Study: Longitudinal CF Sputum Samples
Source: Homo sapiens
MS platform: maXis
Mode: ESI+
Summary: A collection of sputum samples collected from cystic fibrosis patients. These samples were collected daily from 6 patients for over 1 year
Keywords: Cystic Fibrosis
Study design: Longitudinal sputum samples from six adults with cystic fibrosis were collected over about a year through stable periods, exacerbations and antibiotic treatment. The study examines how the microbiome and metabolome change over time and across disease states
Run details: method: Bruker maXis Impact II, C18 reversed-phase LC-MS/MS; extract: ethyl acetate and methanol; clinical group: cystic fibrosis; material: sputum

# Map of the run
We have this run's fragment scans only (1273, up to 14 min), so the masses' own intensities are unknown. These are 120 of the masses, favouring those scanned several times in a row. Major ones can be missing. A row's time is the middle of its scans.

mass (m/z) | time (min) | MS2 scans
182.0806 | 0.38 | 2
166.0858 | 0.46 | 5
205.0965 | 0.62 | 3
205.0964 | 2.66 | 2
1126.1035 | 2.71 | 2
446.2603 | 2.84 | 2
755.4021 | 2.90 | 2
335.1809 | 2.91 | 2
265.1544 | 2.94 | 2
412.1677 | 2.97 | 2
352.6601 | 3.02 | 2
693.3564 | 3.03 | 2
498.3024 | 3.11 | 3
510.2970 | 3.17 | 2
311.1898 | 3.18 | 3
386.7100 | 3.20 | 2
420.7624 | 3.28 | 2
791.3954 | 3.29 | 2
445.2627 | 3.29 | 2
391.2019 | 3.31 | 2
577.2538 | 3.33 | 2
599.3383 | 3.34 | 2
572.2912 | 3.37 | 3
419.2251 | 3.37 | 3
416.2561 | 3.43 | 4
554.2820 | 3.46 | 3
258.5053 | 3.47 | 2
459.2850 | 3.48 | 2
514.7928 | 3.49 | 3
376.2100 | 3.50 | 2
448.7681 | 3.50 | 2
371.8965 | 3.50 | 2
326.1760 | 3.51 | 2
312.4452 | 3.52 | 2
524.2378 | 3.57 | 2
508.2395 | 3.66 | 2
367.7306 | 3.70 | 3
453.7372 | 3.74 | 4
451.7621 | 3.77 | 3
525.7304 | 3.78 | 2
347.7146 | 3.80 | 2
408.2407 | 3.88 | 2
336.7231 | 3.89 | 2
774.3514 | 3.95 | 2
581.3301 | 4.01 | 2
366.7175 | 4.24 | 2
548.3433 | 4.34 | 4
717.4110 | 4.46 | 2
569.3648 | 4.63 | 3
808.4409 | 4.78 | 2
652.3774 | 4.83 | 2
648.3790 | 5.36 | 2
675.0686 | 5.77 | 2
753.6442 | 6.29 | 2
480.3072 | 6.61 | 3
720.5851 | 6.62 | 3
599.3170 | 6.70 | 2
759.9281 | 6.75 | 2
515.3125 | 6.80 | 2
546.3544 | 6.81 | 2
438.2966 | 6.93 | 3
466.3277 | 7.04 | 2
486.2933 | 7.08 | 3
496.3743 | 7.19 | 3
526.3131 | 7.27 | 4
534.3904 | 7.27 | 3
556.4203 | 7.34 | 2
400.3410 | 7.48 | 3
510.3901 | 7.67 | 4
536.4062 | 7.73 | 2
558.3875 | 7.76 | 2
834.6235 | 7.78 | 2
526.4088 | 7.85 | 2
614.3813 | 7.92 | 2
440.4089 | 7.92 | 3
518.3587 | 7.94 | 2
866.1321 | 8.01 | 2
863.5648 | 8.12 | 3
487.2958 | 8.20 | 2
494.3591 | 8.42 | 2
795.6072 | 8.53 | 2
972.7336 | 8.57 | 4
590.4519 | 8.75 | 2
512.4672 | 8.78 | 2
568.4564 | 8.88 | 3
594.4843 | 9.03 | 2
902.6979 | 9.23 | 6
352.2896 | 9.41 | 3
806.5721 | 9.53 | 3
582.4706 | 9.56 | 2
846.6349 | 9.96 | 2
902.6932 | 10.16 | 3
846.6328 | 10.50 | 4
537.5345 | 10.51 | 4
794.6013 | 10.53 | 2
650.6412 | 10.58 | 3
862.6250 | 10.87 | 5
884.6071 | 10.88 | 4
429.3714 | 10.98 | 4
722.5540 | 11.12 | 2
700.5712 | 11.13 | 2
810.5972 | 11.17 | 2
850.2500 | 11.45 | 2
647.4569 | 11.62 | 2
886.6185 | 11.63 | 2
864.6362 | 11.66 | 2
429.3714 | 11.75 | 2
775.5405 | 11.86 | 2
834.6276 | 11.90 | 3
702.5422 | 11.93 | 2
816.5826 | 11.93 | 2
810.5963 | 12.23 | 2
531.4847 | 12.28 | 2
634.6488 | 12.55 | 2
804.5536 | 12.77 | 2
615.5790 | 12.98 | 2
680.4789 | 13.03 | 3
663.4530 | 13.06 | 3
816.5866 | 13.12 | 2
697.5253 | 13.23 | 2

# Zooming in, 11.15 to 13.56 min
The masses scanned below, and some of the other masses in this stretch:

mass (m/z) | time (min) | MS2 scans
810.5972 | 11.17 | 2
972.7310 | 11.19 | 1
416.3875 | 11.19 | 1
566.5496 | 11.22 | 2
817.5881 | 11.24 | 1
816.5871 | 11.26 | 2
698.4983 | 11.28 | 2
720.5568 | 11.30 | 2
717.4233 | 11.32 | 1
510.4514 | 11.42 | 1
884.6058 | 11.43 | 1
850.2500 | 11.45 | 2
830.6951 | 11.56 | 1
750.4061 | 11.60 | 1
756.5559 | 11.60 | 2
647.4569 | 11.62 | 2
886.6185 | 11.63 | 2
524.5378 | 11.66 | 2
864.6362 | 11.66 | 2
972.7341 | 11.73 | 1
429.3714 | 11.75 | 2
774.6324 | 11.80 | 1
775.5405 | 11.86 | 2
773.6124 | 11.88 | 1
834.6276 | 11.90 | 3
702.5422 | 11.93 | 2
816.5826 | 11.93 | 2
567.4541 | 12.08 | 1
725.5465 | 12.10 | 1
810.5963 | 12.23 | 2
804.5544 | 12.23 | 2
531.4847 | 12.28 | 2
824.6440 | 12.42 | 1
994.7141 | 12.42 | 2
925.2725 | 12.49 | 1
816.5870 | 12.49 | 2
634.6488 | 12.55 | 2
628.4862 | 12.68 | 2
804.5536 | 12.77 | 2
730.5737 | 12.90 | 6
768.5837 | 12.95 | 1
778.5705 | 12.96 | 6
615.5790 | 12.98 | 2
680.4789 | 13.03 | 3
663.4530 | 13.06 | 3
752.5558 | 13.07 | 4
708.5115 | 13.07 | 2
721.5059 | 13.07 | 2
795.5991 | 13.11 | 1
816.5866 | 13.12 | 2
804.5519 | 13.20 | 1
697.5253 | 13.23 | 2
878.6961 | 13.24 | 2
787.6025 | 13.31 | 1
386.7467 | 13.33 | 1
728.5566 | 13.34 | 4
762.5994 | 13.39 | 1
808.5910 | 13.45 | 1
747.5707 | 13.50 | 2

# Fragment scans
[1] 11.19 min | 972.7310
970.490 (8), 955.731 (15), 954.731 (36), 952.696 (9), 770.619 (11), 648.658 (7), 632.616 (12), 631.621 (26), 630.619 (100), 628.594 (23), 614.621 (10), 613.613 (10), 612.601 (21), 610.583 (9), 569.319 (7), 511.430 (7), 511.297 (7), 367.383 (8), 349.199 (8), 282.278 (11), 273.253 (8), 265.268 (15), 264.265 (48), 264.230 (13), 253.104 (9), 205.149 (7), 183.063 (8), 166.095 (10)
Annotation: Ion formula C54H102NO13+; adduct and structure open. A better scan would help confirm this.

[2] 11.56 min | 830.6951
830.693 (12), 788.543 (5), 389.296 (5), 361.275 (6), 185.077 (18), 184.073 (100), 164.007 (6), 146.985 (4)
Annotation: Probably PC O-40:1, C48H96NO7P, as [M+H]+. Estimated probability 0.75.

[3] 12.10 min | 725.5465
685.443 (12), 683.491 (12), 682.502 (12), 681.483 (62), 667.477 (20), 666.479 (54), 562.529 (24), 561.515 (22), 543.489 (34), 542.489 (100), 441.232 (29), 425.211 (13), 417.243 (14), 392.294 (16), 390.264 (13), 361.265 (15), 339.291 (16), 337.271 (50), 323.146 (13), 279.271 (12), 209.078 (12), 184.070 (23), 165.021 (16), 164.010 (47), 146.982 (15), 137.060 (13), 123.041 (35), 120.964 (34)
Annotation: Tentative composition C40H79NaO7P+. Another ion of the same compound would help confirm this.

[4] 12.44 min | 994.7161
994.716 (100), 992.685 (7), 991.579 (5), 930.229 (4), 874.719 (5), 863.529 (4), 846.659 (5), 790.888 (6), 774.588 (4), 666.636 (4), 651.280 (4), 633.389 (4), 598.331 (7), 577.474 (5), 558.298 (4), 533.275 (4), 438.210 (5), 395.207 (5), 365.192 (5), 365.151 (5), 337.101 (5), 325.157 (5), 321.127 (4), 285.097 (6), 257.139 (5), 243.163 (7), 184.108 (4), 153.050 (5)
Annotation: Ion formula C54H101NNaO13+; adduct and structure open. Estimated probability 0.97. Likely class: Sphingolipids. Another ion of the same compound would help confirm this.
Peak assignments:
  m/z 994.716 C54H101NNaO13+ precursor
  m/z 774.588 C44H81NNaO8+
  m/z 666.636 C42H84NO4+
  m/z 598.331 C29H51NaO11+•
  m/z 395.207 C21H31O7+
  m/z 365.192 C18H30NaO6+
  m/z 321.127 C24H17O+
  m/z 285.097 C13H17O7+
  m/z 257.139 C13H21O5+
  m/z 184.108 C11H15NNa+

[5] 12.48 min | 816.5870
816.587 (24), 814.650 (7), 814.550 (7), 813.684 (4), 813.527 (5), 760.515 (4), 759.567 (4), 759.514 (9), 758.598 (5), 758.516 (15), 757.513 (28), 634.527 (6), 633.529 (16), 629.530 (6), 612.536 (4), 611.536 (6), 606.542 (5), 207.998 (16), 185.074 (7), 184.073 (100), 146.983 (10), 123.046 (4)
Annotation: A weak lead: PC O-40:8, C48H82NO7P, [M+H]+. Estimated probability 0.58.
Peak assignments:
  m/z 816.587 C48H83NO7P+ precursor
  m/z 759.567 C46H80O6P+ loss of C2H3NO
  m/z 757.513 C45H74O7P+ loss of C3H9N
  m/z 612.536 C40H70NO3+
  m/z 611.536 C41H71O3+
  m/z 606.542 C38H72NO4+

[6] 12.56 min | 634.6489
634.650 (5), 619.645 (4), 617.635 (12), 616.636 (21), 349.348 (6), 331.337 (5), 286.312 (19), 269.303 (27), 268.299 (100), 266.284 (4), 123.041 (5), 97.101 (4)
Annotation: Ion C42H84NO2+, likely [M+H]+ of C42H83NO2; structure open. A better scan would help confirm this. Estimated probability 0.90.
Peak assignments:
  m/z 634.650 C42H84NO2+ precursor
  m/z 616.636 C42H82NO+ loss of H2O
  m/z 331.337 C24H43+
  m/z 268.299 C18H38N+
  m/z 266.284 C18H36N+
  m/z 97.101 C7H13+
Ranked candidates for C42H83NO2 [M+H]+:
  CCCCCCCCC=CCCCCCCCCCCCCCC(=O)NCCCCCCCCCCCCCCCCCCO (in silico) (0.05)
  N-[(2S,3R)-3-hydroxyoctadecan-2-yl]tetracos-15-enamide, CCCCCCCCC=CCCCCCCCCCCCCCC(=O)NC(C)C(O)CCCCCCCCCCCCCCC (0.05)
  CCCCCCCCC=CCCCCCCCCNC(=O)CCCCCCCCCCCCCCCCCCCCCCCO (in silico) (0.05)
  none of these (0.85)

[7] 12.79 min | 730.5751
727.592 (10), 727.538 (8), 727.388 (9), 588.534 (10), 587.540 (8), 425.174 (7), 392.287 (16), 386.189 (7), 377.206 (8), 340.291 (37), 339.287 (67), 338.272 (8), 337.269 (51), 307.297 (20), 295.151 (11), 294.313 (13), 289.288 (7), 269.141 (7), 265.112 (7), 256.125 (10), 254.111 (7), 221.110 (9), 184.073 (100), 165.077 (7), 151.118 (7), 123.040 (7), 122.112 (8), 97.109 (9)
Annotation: Tentative composition C41H81NO7P+. Estimated probability 0.79. Likely class: Glycerophospholipids.
Peak assignments:
  m/z 588.534 C38H70NO3+
  m/z 587.540 C39H71O3+
  m/z 377.206 C18H34O6P+
  m/z 339.287 C21H39O3+
  m/z 307.297 C21H39O+
  m/z 294.313 C20H40N+
  m/z 289.288 C21H37+

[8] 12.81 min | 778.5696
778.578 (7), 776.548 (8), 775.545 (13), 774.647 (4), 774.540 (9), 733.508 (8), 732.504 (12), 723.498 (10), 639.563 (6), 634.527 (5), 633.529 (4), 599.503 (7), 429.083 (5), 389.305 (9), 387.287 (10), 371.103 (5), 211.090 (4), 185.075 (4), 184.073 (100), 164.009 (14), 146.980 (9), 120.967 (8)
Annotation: Tentative composition C45H81NO7P+. Estimated probability 0.75. Likely class: Glycerophospholipids. A better scan would help confirm this.
Peak assignments:
  m/z 778.578 C45H81NO7P+ precursor
  m/z 732.504 C43H73O7P+•
  m/z 599.503 C39H67O4+
  m/z 389.305 C25H41O3+
  m/z 387.287 C25H39O3+

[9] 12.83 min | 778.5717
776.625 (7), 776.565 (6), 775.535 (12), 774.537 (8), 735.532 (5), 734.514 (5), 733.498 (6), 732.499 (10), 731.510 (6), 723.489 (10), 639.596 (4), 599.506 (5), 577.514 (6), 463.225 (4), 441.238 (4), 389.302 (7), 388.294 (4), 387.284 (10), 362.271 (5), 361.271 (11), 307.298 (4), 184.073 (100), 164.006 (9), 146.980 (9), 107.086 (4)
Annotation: Tentative composition C45H81NO7P+. Estimated probability 0.76. Likely class: Glycerophospholipids.
Peak assignments:
  m/z 735.532 C43H76O7P+ loss of C2H5N
  m/z 734.514 C42H73NO7P+ loss of C3H8
  m/z 441.238 C23H38O6P+
  m/z 389.302 C25H41O3+
  m/z 361.271 C23H37O3+
  m/z 307.298 C21H39O+
  m/z 107.086 C8H11+

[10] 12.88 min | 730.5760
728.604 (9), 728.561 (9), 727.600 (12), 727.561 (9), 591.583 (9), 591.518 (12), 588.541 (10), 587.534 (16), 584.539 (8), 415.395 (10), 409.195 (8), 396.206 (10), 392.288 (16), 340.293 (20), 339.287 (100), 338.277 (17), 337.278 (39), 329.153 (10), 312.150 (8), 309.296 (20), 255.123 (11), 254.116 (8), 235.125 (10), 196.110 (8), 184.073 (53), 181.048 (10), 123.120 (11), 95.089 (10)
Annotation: Tentative composition C41H81NO7P+. Estimated probability 0.58. Likely class: Glycerophospholipids.
Peak assignments:
  m/z 587.534 C39H71O3+
  m/z 584.539 C39H70NO2+
  m/z 415.395 C29H51O+
  m/z 339.287 C21H39O3+
  m/z 196.110 C7H19NO3P+
  m/z 181.048 C9H9O4+

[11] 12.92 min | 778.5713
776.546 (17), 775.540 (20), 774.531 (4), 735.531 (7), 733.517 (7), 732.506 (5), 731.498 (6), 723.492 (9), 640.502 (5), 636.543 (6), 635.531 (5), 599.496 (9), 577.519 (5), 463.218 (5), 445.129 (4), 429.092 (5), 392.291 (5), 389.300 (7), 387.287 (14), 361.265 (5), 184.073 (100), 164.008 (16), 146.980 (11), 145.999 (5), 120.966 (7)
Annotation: Tentative composition C45H81NO7P+.
Peak assignments:
  m/z 735.531 C43H76O7P+ loss of C2H5N
  m/z 733.517 C43H74O7P+ loss of C2H7N
  m/z 640.502 C37H71NO5P+
  m/z 577.519 C37H69O4+
  m/z 392.291 C20H43NO4P+
  m/z 387.287 C25H39O3+
  m/z 145.999 C4H5NO3P+

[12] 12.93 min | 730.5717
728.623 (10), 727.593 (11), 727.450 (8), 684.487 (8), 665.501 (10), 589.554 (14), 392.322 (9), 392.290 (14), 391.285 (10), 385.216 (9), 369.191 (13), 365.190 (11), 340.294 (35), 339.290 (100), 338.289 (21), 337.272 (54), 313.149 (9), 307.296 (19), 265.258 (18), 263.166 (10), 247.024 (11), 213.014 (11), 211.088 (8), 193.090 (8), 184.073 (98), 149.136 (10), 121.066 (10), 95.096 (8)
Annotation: Tentative composition C41H81NO7P+. Estimated probability 0.89. Likely class: Glycerophospholipids.
Peak assignments:
  m/z 589.554 C39H73O3+
  m/z 392.290 C20H43NO4P+
  m/z 391.285 C24H39O4+
  m/z 339.290 C21H39O3+
  m/z 337.272 C21H37O3+

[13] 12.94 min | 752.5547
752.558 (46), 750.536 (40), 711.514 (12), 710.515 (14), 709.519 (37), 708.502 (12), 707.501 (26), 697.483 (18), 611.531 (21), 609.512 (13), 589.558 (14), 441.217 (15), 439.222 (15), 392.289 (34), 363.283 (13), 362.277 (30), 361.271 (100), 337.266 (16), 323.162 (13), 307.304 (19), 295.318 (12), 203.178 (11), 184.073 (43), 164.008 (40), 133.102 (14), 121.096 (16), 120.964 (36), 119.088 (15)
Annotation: Tentative composition C41H80NNaO7P+. Estimated probability 0.84. Likely class: Glycerophospholipids. Another ion of the same compound would help confirm this.
Peak assignments:
  m/z 752.558 C41H80NNaO7P+ precursor
  m/z 439.222 C21H37NaO6P+
  m/z 203.178 C15H23+
  m/z 164.008 C2H8NNaO4P+

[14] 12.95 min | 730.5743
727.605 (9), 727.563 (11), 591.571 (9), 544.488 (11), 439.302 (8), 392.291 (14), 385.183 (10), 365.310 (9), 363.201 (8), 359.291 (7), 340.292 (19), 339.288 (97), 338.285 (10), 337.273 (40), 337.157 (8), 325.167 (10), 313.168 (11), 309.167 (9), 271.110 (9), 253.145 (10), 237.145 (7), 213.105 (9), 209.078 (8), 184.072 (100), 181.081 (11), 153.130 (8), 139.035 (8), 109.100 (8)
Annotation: Tentative composition C41H81NO7P+. Estimated probability 0.86. Likely class: Glycerophospholipids.
Peak assignments:
  m/z 591.571 C39H75O3+
  m/z 392.291 C20H43NO4P+
  m/z 359.291 C24H39O2+
  m/z 339.288 C21H39O3+
  m/z 338.285 C24H36N+
  m/z 337.273 C21H37O3+
  m/z 253.145 C17H19NO+•
  m/z 109.100 C8H13+

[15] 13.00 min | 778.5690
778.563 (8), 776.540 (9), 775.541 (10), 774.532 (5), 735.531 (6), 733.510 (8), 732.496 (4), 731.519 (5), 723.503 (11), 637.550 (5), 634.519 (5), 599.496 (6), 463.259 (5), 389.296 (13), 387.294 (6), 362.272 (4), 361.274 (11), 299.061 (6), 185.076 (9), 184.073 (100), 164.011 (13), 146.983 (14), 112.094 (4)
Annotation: Tentative composition C45H81NO7P+. A better scan would help confirm this. Estimated probability 0.73.
Peak assignments:
  m/z 735.531 C43H76O7P+ loss of C2H5N
  m/z 733.510 C43H74O7P+ loss of C2H7N
  m/z 463.259 C26H40O5P+
  m/z 361.274 C23H37O3+
  m/z 164.011 C4H7NO4P+
  m/z 146.983 C4H4O4P+

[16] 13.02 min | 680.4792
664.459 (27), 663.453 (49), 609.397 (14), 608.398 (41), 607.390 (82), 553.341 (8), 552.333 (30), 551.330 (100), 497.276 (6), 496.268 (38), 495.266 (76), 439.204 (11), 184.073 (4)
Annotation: Tentatively Tris(2,4-di-tert-butylphenyl)phosphate, CC(C)(C)c1ccc(OP(=O)(Oc2ccc(C(C)(C)C)cc2C(C)(C)C)Oc2ccc(C(C)(C)C)cc2C(C)(C)C)c(C(C)(C)C)c1 (C42H63O4P, [M+NH4]+). Estimated probability 0.59. Likely class: Organic phosphoric acids and derivatives.
Peak assignments:
  m/z 664.459 C42H65O4P+•
  m/z 663.453 C42H64O4P+ loss of NH3
  m/z 608.398 C38H57O4P+•
  m/z 607.390 C38H56O4P+ loss of C4H11N
  m/z 553.341 C34H50O4P+
  m/z 551.330 C34H48O4P+
  m/z 495.266 C30H40O4P+
  m/z 439.204 C26H32O4P+
Ranked candidates for C42H63O4P [M+NH4]+:
  Tris(2,4-di-tert-butylphenyl)phosphate, CC(C)(C)c1ccc(OP(=O)(Oc2ccc(C(C)(C)C)cc2C(C)(C)C)Oc2ccc(C(C)(C)C)cc2C(C)(C)C)c(C(C)(C)C)c1 (0.59)
  none of these (0.41)

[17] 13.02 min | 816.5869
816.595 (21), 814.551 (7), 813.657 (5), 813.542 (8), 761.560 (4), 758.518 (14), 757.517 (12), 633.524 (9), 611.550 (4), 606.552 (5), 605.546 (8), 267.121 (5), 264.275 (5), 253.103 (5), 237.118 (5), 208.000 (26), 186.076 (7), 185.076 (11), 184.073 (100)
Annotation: Tentative composition C48H83NO7P+. A better scan would help confirm this. Estimated probability 0.73.
Peak assignments:
  m/z 816.595 C48H83NO7P+ precursor
  m/z 758.518 C45H75O7P+•
  m/z 757.517 C45H74O7P+ loss of C3H9N
  m/z 605.546 C39H73O4+
  m/z 208.000 C5H7NO6P+

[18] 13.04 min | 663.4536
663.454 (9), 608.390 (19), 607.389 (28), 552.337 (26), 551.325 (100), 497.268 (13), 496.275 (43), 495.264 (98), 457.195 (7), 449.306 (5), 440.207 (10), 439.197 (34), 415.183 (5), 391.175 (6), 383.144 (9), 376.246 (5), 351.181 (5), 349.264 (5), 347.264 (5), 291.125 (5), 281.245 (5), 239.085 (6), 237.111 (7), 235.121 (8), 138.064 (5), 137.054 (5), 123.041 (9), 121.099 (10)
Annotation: Elutes with scan 16, and the two masses fit one molecule, C42H63O4P, as [M+NH4]+ there and [M+H]+ here. Tentatively Tris(2,4-di-tert-butylphenyl)phosphate, CC(C)(C)c1ccc(OP(=O)(Oc2ccc(C(C)(C)C)cc2C(C)(C)C)Oc2ccc(C(C)(C)C)cc2C(C)(C)C)c(C(C)(C)C)c1 (C42H63O4P, [M+H]+). Estimated probability 0.60. Likely class: Organic phosphoric acids and derivatives.
Peak assignments:
  m/z 663.454 C42H64O4P+ precursor
  m/z 607.389 C38H56O4P+ loss of C4H8
  m/z 552.337 C34H49O4P+•
  m/z 551.325 C34H48O4P+
  m/z 496.275 C30H41O4P+•
  m/z 495.264 C30H40O4P+
  m/z 239.085 C19H11+
Ranked candidates for C42H63O4P [M+H]+:
  Tris(2,4-di-tert-butylphenyl)phosphate, CC(C)(C)c1ccc(OP(=O)(Oc2ccc(C(C)(C)C)cc2C(C)(C)C)Oc2ccc(C(C)(C)C)cc2C(C)(C)C)c(C(C)(C)C)c1 (0.60)
  none of these (0.40)

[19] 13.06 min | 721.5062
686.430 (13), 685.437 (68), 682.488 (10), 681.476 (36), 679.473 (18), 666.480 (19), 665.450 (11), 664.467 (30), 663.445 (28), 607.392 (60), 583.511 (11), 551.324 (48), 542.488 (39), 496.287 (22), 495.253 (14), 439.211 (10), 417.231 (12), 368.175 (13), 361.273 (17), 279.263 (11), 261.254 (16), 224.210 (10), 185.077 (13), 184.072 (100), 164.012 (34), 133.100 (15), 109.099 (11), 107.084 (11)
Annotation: Tentative composition C44H70N2O4P+. Another ion of the same compound would help confirm this. Estimated probability 0.56.
Peak assignments:
  m/z 681.476 C41H66N2O4P+ loss of C3H4
  m/z 679.473 C42H66NO4P+•
  m/z 664.467 C41H65N2O3P+•
  m/z 607.392 C38H56O4P+
  m/z 551.324 C34H48O4P+
  m/z 496.287 C29H41N2O3P+•
  m/z 495.253 C29H38NO4P+•
  m/z 439.211 C25H32N2O3P+

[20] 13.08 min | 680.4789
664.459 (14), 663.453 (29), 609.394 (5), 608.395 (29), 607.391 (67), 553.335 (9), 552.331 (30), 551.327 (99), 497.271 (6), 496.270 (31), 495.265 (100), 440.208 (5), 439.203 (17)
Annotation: Tentatively Tris(2,4-di-tert-butylphenyl)phosphate, CC(C)(C)c1ccc(OP(=O)(Oc2ccc(C(C)(C)C)cc2C(C)(C)C)Oc2ccc(C(C)(C)C)cc2C(C)(C)C)c(C(C)(C)C)c1 (C42H63O4P, [M+NH4]+). Estimated probability 0.63. Likely class: Organic phosphoric acids and derivatives.
Peak assignments:
  m/z 663.453 C42H64O4P+ loss of NH3
  m/z 607.391 C38H56O4P+ loss of C4H11N
  m/z 551.327 C34H48O4P+
  m/z 495.265 C30H40O4P+
  m/z 439.203 C26H32O4P+
Ranked candidates for C42H63O4P [M+NH4]+:
  Tris(2,4-di-tert-butylphenyl)phosphate, CC(C)(C)c1ccc(OP(=O)(Oc2ccc(C(C)(C)C)cc2C(C)(C)C)Oc2ccc(C(C)(C)C)cc2C(C)(C)C)c(C(C)(C)C)c1 (0.63)
  none of these (0.37)

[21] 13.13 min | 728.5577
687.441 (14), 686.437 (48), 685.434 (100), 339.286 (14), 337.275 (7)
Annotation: Tentative composition C41H79NO7P+. Much of the strong signal is not assigned to this ion.

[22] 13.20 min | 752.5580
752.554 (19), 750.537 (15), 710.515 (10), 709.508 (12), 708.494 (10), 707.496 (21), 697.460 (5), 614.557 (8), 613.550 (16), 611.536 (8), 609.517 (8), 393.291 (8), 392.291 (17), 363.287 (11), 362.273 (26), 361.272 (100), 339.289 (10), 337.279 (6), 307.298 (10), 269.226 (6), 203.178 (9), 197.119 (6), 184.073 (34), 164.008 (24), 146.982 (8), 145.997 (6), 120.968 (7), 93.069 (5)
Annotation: Tentative composition C41H80NNaO7P+. Another ion of the same compound would help confirm this. Estimated probability 0.82.
Peak assignments:
  m/z 752.554 C41H80NNaO7P+ precursor
  m/z 709.508 C39H75NaO7P+ loss of C2H5N
  m/z 708.494 C38H72NNaO7P+ loss of C3H8
  m/z 707.496 C39H73NaO7P+ loss of C2H7N
  m/z 613.550 C39H74NaO3+
  m/z 611.536 C39H72NaO3+
  m/z 339.289 C21H39O3+
  m/z 269.226 C20H29+
  m/z 203.178 C15H23+
  m/z 164.008 C2H8NNaO4P+
  m/z 146.982 C2H5NaO4P+
  m/z 145.997 C2H6NNaO3P+
  m/z 120.968 C2H2O4P+
  m/z 93.069 C7H9+

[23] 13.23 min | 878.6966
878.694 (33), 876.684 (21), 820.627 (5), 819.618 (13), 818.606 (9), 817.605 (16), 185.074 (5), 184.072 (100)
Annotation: Ion C52H97NO7P+, likely [M+H]+ of C52H96NO7P; structure open. Estimated probability 0.82.

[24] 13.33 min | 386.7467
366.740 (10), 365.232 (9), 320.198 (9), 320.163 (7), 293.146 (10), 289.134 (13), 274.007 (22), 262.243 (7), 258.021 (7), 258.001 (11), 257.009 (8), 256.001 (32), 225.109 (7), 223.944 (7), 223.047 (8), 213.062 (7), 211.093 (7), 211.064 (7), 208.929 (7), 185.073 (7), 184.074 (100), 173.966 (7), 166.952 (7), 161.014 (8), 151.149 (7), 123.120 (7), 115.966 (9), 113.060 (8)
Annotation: Small ions: 151.149 C11H19+, 113.060 C6H9O2+. No formula scored well. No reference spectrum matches.

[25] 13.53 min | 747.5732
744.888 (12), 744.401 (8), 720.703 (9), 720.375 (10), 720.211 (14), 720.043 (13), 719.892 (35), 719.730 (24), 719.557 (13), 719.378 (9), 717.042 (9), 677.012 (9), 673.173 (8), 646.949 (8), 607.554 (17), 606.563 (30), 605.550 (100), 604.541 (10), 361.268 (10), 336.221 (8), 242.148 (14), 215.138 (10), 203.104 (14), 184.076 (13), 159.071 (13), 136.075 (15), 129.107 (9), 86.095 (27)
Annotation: Tentative composition C41H81NO8P+. The selected precursor is its M+1 isotope peak.

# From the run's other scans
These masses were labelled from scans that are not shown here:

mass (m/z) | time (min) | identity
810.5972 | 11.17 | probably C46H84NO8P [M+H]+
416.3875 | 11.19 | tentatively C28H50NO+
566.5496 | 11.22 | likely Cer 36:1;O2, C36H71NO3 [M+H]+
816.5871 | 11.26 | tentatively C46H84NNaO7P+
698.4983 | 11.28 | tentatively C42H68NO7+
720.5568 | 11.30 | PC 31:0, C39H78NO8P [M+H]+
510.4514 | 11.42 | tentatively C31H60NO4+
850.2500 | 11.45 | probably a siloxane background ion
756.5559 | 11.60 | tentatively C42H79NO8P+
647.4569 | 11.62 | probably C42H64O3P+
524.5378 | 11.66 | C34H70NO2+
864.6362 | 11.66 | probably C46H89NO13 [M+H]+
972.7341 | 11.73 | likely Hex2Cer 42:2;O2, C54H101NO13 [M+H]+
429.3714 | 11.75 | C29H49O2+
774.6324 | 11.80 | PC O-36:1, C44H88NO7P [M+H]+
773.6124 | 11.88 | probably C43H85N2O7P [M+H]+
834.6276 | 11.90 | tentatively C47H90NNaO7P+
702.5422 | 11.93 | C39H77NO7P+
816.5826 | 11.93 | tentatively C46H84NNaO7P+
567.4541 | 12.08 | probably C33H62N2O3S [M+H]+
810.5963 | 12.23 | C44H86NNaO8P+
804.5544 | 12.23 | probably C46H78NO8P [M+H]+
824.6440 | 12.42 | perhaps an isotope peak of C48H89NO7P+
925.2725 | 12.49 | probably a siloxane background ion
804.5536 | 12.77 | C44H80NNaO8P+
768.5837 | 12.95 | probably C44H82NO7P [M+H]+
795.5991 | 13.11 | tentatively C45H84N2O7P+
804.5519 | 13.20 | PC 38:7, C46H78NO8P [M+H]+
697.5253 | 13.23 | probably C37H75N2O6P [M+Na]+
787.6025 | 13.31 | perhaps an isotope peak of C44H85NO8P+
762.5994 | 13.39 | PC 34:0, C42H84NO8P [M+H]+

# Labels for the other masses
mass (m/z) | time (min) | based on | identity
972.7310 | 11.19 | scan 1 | probably C54H102NO13+
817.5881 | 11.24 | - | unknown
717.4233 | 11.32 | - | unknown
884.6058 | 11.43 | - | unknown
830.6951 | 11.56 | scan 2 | likely PC O-40:1, C48H96NO7P [M+H]+
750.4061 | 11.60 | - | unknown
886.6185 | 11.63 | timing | probably [M+Na]+ of the molecule that gives 864.6362 (C46H89NO13)
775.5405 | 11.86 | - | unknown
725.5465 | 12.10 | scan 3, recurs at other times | tentatively C40H79NaO7P+ (perhaps background, or a peak's tail)
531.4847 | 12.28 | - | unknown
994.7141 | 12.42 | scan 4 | probably C54H101NNaO13+
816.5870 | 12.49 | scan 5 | tentatively PC O-40:8, C48H82NO7P [M+H]+
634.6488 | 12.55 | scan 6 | probably C42H83NO2 [M+H]+
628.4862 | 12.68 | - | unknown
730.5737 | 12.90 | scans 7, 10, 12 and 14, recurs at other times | tentatively C41H81NO7P+ (perhaps background, or a peak's tail)
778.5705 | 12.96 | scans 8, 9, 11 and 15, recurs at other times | tentatively C45H81NO7P+ (perhaps background, or a peak's tail)
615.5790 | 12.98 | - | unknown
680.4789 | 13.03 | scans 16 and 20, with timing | probably [M+NH4]+ of the molecule that gives 663.4530 (tentatively Tris(2,4-di-tert-butylphenyl)phosphate), usually a lab contaminant
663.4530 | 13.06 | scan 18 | tentatively Tris(2,4-di-tert-butylphenyl)phosphate, C42H63O4P [M+H]+, usually a lab contaminant
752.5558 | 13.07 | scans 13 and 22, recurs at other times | tentatively C41H80NNaO7P+ (perhaps background, or a peak's tail)
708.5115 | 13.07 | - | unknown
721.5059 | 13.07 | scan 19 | tentatively C44H70N2O4P+
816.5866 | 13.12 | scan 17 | tentatively C48H83NO7P+
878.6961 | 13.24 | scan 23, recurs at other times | probably C52H96NO7P [M+H]+ (perhaps background, or a peak's tail)
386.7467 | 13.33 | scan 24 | unknown
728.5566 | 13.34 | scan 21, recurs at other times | tentatively C41H79NO7P+ (the spectrum may be mixed) (perhaps background, or a peak's tail)
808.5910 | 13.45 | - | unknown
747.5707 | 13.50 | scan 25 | perhaps an isotope peak of C41H81NO8P+

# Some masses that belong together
- At 11.66 min, 2 masses probably come from one molecule, C46H89NO13: 864.6362 [M+H]+ and 886.6185 [M+Na]+.
- At 13.06 min, 2 masses probably come from one molecule, tentatively Tris(2,4-di-tert-butylphenyl)phosphate (C42H63O4P), usually a lab contaminant: 663.4530 [M+H]+ and 680.4789 [M+NH4]+.